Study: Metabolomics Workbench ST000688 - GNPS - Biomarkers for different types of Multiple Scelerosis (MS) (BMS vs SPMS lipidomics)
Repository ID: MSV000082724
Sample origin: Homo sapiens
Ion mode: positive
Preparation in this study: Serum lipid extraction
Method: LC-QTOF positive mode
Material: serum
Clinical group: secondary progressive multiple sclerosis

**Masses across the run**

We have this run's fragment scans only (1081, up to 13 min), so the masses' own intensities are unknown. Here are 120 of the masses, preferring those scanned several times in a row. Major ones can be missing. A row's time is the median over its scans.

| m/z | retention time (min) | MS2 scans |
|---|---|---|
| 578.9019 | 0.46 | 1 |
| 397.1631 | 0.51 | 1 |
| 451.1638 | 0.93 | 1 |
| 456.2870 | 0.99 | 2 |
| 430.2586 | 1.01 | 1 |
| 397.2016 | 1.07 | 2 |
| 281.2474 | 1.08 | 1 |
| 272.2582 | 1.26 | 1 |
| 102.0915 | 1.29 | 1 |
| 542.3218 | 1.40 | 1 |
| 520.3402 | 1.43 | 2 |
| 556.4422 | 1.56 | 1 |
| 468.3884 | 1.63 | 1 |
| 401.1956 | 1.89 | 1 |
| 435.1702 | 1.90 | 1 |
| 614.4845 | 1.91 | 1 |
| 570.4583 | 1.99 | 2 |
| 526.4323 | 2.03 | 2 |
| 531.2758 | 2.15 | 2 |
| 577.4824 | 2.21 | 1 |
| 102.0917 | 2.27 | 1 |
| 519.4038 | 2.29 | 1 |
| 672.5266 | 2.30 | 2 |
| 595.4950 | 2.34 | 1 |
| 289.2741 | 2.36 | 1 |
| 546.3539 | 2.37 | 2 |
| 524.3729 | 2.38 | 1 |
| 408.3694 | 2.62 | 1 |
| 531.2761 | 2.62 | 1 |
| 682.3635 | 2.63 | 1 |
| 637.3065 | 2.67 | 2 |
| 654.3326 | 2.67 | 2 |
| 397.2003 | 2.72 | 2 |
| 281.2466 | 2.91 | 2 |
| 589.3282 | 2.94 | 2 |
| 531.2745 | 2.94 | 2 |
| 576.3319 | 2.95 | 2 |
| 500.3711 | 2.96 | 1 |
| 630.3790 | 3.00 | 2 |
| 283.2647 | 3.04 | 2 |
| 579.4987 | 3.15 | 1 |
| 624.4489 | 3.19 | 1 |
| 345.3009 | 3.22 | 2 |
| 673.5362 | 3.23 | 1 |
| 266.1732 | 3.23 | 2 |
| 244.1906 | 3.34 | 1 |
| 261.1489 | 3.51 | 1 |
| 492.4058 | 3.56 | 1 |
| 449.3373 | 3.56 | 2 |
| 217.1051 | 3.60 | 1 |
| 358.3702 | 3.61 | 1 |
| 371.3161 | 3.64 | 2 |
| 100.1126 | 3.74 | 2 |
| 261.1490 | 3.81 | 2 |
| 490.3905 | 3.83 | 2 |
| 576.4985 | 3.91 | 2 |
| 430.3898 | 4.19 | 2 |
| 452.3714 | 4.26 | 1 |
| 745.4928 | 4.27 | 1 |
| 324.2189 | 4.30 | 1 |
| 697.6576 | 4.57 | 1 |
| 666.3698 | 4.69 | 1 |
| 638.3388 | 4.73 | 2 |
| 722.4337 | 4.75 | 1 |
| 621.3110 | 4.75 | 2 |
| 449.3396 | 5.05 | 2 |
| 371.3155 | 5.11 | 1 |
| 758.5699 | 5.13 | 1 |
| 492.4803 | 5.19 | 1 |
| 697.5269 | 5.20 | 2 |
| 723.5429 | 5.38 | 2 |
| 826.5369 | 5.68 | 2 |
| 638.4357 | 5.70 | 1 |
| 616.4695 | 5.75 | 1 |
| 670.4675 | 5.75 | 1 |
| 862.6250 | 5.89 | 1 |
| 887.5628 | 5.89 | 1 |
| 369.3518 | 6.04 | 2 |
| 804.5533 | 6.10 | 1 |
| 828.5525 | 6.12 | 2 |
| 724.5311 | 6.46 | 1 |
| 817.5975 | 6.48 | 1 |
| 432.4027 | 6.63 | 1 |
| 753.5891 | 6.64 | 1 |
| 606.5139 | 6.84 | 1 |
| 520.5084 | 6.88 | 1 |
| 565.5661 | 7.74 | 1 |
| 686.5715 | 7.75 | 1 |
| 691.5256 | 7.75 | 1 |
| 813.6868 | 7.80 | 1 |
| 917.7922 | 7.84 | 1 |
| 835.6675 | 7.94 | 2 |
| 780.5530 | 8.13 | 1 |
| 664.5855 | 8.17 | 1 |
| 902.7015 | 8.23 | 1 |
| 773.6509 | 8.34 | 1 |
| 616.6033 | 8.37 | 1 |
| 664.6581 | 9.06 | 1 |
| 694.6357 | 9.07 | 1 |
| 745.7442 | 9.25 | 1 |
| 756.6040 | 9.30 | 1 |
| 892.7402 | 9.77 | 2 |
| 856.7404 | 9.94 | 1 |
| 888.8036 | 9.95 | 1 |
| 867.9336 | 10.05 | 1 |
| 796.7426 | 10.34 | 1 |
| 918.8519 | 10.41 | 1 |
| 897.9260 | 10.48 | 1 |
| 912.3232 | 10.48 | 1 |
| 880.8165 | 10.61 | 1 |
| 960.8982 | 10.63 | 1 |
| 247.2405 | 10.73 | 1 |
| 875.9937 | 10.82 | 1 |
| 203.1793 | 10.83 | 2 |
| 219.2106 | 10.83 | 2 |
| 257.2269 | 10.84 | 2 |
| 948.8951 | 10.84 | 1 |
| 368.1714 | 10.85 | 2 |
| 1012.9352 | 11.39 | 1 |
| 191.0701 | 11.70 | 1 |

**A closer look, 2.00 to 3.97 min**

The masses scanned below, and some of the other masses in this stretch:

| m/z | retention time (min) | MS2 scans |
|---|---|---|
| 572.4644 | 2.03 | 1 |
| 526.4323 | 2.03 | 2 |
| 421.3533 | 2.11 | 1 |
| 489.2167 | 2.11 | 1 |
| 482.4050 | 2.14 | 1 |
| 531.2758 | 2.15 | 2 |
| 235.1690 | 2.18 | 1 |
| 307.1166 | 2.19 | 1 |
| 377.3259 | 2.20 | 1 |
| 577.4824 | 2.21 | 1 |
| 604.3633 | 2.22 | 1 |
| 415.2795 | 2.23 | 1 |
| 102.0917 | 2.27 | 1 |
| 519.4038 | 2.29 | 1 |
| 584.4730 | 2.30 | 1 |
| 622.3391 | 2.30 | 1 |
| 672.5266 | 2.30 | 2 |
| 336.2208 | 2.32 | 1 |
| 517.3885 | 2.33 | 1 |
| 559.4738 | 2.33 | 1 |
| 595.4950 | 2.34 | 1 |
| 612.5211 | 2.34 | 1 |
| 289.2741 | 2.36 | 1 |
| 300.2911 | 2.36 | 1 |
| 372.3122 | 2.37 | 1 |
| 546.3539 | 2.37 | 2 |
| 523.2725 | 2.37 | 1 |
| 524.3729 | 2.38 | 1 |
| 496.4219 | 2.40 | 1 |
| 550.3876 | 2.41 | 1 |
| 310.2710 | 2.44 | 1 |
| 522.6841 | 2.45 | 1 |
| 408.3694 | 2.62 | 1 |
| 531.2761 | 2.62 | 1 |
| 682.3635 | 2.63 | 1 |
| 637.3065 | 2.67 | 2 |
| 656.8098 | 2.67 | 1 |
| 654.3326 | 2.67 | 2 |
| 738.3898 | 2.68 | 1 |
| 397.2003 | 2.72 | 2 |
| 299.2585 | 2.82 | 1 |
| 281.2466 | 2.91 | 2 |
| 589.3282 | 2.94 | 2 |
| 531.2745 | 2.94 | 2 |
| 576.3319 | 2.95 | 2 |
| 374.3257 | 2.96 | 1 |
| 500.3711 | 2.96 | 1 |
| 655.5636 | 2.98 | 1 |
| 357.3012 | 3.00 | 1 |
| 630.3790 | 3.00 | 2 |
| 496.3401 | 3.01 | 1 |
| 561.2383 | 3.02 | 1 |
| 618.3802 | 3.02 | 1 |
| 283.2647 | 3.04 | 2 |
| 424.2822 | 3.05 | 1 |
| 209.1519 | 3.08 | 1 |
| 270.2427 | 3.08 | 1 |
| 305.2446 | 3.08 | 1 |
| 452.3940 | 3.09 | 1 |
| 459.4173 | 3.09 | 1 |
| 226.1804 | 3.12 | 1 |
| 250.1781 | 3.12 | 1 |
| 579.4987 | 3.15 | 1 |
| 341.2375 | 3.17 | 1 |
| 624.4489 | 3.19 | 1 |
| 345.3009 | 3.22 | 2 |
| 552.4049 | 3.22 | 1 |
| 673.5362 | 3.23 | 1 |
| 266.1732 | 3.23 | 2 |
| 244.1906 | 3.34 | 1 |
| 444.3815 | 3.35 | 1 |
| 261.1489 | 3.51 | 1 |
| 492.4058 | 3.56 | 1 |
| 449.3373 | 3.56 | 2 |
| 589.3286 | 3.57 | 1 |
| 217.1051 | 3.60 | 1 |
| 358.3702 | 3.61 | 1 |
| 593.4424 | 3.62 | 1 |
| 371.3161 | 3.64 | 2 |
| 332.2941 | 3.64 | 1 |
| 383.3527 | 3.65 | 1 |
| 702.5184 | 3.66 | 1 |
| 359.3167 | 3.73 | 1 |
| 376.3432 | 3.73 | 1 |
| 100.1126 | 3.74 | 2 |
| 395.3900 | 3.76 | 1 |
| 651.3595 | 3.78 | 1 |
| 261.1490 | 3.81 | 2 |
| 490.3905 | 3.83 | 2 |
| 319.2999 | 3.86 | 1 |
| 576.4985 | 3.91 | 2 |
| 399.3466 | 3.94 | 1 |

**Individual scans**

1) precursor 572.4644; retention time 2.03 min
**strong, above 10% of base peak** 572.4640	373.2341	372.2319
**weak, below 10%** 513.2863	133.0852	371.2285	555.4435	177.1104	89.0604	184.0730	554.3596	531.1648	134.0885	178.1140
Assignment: Low-mass fragments fit 89.0604 C4H9O2+. Often a marker: 89.0604 (polyethylene glycol unit); isomers are possible.

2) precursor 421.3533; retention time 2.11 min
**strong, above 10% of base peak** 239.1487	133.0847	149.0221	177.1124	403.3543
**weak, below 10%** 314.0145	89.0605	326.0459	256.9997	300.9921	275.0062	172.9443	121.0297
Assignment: Likely formula C23H48O6 ([M+H]+, ion C23H49O6+). Likely class: Organooxygen compounds.
Chance of each structure for C23H48O6 [M+H]+:
2-[2-[2-[2-(2-tridecoxyethoxy)ethoxy]ethoxy]ethoxy]ethanol, CCCCCCCCCCCCCOCCOCCOCCOCCOCCO, p=0.08
CCCCCCCCCCCC(C)OCCOCCOCCOCCOCCO (in silico), p=0.04
something else, p=0.88

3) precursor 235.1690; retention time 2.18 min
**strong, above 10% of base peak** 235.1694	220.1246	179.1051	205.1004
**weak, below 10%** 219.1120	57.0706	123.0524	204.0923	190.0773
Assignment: Precursor loses C4H8 to 179.1051. Ion formula C15H23O2+; adduct and structure open.

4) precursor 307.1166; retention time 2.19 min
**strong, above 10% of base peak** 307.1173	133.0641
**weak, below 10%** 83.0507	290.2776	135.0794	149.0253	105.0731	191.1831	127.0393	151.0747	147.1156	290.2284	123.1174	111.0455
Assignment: Ion formula C16H19O6+; adduct and structure open.

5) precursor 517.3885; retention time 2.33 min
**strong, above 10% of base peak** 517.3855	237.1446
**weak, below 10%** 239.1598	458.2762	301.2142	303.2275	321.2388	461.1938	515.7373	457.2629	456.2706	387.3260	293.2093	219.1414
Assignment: Best ion formula, uncertain: C30H54NaO5+.

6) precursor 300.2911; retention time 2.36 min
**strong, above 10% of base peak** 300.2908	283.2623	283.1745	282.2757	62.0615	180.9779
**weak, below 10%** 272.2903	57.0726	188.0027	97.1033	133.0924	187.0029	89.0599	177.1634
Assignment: N-acylethanolamine; NAE 16:0; C18H37NO2; [M+H]+.

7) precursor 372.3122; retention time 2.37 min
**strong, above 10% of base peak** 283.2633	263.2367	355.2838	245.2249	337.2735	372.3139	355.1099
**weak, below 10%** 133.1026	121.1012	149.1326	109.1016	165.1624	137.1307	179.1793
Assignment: Ion formula C21H42NO4+; adduct and structure open.

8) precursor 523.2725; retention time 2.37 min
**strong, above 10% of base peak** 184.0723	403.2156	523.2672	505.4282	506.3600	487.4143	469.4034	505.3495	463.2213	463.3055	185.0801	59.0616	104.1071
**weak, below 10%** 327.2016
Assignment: Low-mass fragments fit 104.1071 C5H14NO+, 59.0616 C2H7N2+.

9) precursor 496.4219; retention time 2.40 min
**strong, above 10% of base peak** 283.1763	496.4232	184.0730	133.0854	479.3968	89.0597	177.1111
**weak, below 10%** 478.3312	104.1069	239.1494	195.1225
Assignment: Precursor loses NH3 to 479.3968. Low-mass fragments fit 104.1069 C5H14NO+, 89.0597 C4H9O2+.

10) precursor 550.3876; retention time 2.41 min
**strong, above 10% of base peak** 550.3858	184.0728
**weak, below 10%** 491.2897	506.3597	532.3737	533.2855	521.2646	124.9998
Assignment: A weak lead: LPC 20:1, C28H56NO7P, [M+H]+.

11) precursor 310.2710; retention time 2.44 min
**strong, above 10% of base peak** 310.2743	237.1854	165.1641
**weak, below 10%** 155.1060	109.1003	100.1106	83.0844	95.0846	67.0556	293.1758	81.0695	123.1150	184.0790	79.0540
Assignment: Low-mass fragments fit 100.1106 C6H14N+, 83.0844 C6H11+, 67.0556 C5H7+.

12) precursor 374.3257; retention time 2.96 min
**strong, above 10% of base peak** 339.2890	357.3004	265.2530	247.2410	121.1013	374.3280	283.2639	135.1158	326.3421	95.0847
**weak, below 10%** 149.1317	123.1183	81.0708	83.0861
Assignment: Lipid MG 18:1 (C21H40O4, [M+NH4]+); chains and positions are not fixed.

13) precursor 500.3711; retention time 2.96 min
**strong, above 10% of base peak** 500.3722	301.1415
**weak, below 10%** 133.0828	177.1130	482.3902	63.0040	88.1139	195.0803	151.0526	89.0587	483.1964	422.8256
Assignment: Best ion formula, uncertain: C29H51NNaO4+. This ion alone may not settle the call.

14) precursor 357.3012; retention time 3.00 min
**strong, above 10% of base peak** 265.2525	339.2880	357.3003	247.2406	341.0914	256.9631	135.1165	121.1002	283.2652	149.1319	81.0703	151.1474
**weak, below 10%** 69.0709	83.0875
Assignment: Appears at about the same time as scan 12, and together they fit one molecule, C21H40O4, as [M+NH4]+ there and [M+H]+ here. So this ion is probably C21H41O4+.

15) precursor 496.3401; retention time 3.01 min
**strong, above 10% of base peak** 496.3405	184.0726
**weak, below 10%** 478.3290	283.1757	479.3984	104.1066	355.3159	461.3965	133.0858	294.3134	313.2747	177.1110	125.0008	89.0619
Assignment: Ion formula C24H51NO7P+; adduct and structure open. Likely class: Glycerophospholipids.

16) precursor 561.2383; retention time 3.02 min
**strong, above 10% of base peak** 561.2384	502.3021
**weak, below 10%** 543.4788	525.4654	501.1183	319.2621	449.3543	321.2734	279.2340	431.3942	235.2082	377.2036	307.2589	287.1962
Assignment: No confident match or formula.

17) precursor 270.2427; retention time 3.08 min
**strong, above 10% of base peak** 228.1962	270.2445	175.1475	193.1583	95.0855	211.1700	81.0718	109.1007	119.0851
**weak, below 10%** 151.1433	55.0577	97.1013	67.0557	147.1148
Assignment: Ion formula C16H32NO2+; adduct and structure open.

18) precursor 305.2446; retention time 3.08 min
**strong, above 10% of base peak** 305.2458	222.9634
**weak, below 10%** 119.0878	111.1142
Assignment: Ion formula C18H34NaO2+; adduct and structure open. This ion alone may not settle the call.

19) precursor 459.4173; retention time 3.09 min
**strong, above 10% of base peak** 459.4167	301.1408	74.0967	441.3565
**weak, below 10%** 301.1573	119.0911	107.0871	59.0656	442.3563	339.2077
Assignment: Low-mass fragments fit 107.0871 C8H11+, 74.0967 C4H12N+.

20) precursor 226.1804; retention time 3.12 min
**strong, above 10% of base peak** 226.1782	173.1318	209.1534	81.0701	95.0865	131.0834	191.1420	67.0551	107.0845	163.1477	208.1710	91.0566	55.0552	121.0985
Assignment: Ion formula C13H24NO2+; adduct and structure open.

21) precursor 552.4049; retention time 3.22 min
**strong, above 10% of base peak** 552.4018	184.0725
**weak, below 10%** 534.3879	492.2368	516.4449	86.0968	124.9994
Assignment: Likely the lipid LPC 20:0 or its isomer PC O-20:0 (C28H58NO7P, [M+H]+).

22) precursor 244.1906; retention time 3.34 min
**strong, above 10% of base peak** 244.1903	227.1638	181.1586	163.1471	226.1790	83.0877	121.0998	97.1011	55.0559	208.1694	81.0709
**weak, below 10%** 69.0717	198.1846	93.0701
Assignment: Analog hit: Brassylic acid | O=C(O)CCCCCCCCCCCC(=O)O | [M+H]+ | delta -0.9840 | +HN -O. Likely C13H25NO3, observed as [M+H]+. The scaffold is a hypothesis.

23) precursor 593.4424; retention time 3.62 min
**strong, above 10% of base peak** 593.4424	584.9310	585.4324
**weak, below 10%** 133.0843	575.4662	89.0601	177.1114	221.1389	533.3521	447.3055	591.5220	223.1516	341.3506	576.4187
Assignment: Low-mass fragments fit 89.0601 C4H9O2+. Often a marker: 89.0601 (polyethylene glycol unit); isomers are possible.

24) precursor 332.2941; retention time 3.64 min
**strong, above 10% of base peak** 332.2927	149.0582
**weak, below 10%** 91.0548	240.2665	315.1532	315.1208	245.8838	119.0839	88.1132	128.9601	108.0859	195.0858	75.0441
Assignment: Ion formula C20H39NNaO+; adduct and structure open. This ion alone may not settle the call.

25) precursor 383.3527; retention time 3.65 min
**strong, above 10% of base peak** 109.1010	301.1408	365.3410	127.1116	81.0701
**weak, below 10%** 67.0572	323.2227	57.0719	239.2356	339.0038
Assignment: Precursor loses H2O to 365.3410. Best ion formula, uncertain: C24H47O3+.
Chance of each structure for C24H46O3 [M+H]+:
CCC=CCC(O)CCOC(=O)CCCCCCCCCCCCCCC (in silico), p=0.04
4-(oxolan-2-yl)butan-2-yl hexadecanoate, CCCCCCCCCCCCCCCC(=O)OC(C)CCC1CCCO1, p=0.04
CCCCCCCCCCCCCCCC(=O)OC1CCC(C)OC1(C)C (in silico), p=0.03
something else, p=0.89

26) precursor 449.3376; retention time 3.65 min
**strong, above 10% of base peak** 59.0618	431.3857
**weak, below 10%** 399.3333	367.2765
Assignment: Low-mass fragments fit 59.0618 C2H7N2+. Tentative formulas, best first: C26H45N2O4+ 0.33.

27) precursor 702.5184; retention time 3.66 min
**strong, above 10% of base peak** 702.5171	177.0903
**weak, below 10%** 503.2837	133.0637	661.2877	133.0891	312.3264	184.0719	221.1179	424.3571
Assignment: Tentative formulas, best first: C38H72NO10+ 0.13.

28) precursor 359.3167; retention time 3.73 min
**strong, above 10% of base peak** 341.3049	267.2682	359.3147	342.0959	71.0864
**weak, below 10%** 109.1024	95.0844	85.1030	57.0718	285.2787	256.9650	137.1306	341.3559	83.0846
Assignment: Tentative: MG 18:0 (C21H42O4, [M+H]+). Class: monoacylglycerol.

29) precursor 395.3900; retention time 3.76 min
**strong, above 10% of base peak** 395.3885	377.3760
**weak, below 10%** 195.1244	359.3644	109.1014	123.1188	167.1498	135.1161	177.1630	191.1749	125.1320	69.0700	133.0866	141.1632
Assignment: Ion formula C26H51O2+; adduct and structure open.

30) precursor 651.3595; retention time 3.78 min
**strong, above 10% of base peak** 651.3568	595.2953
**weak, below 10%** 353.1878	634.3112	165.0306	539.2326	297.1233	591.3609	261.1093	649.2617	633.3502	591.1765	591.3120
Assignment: Precursor loses C4H8 to 595.2953. Tentative formulas, best first: C29H56NaO14+ 0.08.

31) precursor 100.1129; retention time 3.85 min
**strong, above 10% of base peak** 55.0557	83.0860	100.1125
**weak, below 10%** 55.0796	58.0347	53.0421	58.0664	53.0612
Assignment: Ion formula C6H14N+; adduct and structure open. Likely class: Organonitrogen compounds.

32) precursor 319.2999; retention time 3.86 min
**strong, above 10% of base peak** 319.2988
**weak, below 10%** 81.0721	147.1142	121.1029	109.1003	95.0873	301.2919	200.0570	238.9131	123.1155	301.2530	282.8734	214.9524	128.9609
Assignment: Best ion formula, uncertain: C22H39O+. This ion alone may not settle the call.

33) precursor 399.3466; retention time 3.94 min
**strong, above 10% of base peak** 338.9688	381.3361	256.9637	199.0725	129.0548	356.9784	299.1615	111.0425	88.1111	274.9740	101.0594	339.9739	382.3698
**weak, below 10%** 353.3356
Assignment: Precursor loses H2O to 381.3361. Low-mass fragments fit 88.1111 C5H14N+.

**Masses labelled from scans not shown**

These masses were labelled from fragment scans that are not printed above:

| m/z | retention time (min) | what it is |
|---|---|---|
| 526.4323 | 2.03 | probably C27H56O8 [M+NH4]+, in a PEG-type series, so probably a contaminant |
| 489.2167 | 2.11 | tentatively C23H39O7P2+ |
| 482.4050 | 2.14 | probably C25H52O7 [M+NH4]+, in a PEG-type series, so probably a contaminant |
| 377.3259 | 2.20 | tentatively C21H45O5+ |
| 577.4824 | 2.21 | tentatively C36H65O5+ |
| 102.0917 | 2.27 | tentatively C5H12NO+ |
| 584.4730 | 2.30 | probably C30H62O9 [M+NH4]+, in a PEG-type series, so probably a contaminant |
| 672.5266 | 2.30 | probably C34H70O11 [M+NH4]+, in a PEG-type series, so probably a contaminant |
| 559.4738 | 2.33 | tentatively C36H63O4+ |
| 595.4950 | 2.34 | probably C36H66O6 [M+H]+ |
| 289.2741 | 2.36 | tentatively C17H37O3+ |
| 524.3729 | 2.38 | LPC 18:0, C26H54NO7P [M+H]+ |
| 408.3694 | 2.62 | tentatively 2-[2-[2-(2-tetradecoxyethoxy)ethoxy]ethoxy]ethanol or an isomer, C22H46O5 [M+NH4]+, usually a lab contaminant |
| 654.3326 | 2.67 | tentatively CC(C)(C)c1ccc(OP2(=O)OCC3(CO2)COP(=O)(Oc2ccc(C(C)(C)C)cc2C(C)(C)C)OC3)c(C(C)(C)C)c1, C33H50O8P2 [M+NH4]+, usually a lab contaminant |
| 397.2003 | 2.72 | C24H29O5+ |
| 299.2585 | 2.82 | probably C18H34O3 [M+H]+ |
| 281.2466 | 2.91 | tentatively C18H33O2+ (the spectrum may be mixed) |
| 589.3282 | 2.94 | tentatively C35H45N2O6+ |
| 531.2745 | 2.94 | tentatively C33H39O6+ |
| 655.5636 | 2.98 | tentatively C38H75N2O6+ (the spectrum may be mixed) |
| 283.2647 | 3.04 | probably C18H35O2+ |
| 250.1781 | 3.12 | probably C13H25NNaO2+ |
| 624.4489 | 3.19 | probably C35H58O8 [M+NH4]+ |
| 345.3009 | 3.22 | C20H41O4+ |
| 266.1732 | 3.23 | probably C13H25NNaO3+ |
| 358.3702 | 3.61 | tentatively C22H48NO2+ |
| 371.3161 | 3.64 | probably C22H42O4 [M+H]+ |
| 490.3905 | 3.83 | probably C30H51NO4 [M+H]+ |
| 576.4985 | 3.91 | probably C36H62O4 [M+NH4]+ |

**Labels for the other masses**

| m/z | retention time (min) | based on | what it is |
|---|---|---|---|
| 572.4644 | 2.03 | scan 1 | no label |
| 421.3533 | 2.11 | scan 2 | probably C23H48O6 [M+H]+ |
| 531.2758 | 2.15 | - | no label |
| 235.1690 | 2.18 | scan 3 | probably C15H23O2+ |
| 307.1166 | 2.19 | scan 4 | C16H19O6+ |
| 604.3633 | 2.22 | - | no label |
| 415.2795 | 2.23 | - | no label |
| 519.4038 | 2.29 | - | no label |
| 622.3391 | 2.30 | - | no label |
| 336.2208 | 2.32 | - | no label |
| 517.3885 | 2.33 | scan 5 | tentatively C30H54NaO5+ |
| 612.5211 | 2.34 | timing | probably [M+NH4]+ of the molecule that gives 595.4950 (C36H66O6) |
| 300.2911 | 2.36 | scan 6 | NAE 16:0, C18H37NO2 [M+H]+ |
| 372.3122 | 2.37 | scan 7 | C21H42NO4+ |
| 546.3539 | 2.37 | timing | probably [M+Na]+ of the molecule that gives 524.3729 (LPC 18:0) |
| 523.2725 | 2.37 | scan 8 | no label |
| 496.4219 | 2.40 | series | probably an ethoxylated polymer, in a series 44.026 Da apart in neutral mass |
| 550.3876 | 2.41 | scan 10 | tentatively LPC 20:1, C28H56NO7P [M+H]+ |
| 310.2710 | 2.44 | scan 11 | no label |
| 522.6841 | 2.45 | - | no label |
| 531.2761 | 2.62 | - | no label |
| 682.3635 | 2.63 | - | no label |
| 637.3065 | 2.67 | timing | probably [M+H]+ of the molecule that gives 654.3326 (C33H50O8P2), usually a lab contaminant |
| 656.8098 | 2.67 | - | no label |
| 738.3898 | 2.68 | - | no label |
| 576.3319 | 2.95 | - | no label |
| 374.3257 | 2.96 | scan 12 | MG 18:1, C21H40O4 [M+NH4]+ |
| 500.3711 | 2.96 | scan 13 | tentatively C29H51NNaO4+ |
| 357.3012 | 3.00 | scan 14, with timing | probably [M+H]+ of the molecule that gives 374.3257 (MG 18:1) |
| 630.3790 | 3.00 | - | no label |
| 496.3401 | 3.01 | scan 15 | C24H51NO7P+ |
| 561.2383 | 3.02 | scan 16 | no label |
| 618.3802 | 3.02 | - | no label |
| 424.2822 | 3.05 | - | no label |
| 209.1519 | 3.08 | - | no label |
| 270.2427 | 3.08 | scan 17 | C16H32NO2+ |
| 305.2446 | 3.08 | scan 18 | probably C18H34NaO2+ |
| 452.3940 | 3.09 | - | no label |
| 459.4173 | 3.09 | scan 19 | no label |
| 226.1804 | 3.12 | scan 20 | C13H24NO2+ |
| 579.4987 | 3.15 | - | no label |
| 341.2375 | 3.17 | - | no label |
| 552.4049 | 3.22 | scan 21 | likely LPC 20:0 or its isomer PC O-20:0, C28H58NO7P [M+H]+, often an added standard |
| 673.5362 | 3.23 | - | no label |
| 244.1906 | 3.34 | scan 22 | probably C13H25NO3 [M+H]+ |
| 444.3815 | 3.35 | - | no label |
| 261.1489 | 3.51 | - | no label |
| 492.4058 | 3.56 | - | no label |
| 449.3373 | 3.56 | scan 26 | no label |
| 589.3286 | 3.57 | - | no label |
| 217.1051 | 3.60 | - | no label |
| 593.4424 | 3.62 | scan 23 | no label |
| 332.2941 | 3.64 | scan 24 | probably C20H39NNaO+ |
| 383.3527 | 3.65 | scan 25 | tentatively C24H47O3+ |
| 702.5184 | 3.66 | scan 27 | no label |
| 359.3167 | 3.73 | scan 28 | tentatively MG 18:0 or an isomer, C21H42O4 [M+H]+ |
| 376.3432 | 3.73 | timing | probably [M+NH4]+ of the molecule that gives 359.3167 (tentatively MG 18:0 or an isomer) |
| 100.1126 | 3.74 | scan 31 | C6H14N+ |
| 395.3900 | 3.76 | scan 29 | C26H51O2+ |
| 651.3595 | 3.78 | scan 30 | no label |
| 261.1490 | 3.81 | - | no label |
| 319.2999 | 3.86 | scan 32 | tentatively C22H39O+ |
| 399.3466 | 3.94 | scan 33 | no label |

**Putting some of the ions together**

- At 2.34 min, 2 masses probably come from one molecule, C36H66O6: 595.4950 [M+H]+ and 612.5211 [M+NH4]+.
- At 2.38 min, 2 masses probably come from one molecule, LPC 18:0 (C26H54NO7P): 524.3729 [M+H]+ and 546.3539 [M+Na]+.
- At 2.67 min, 2 masses probably come from one molecule, tentatively CC(C)(C)c1ccc(OP2(=O)OCC3(CO2)COP(=O)(Oc2ccc(C(C)(C)C)cc2C(C)(C)C)OC3)c(C(C)(C)C)c1 (C33H50O8P2), usually a lab contaminant: 654.3326 [M+NH4]+ and 637.3065 [M+H]+.
- At 2.96 min, 2 masses probably come from one molecule, MG 18:1 (C21H40O4): 374.3257 [M+NH4]+ and 357.3012 [M+H]+.
- At 3.73 min, 2 masses probably come from one molecule, tentatively MG 18:0 or an isomer (C21H42O4): 359.3167 [M+H]+ and 376.3432 [M+NH4]+.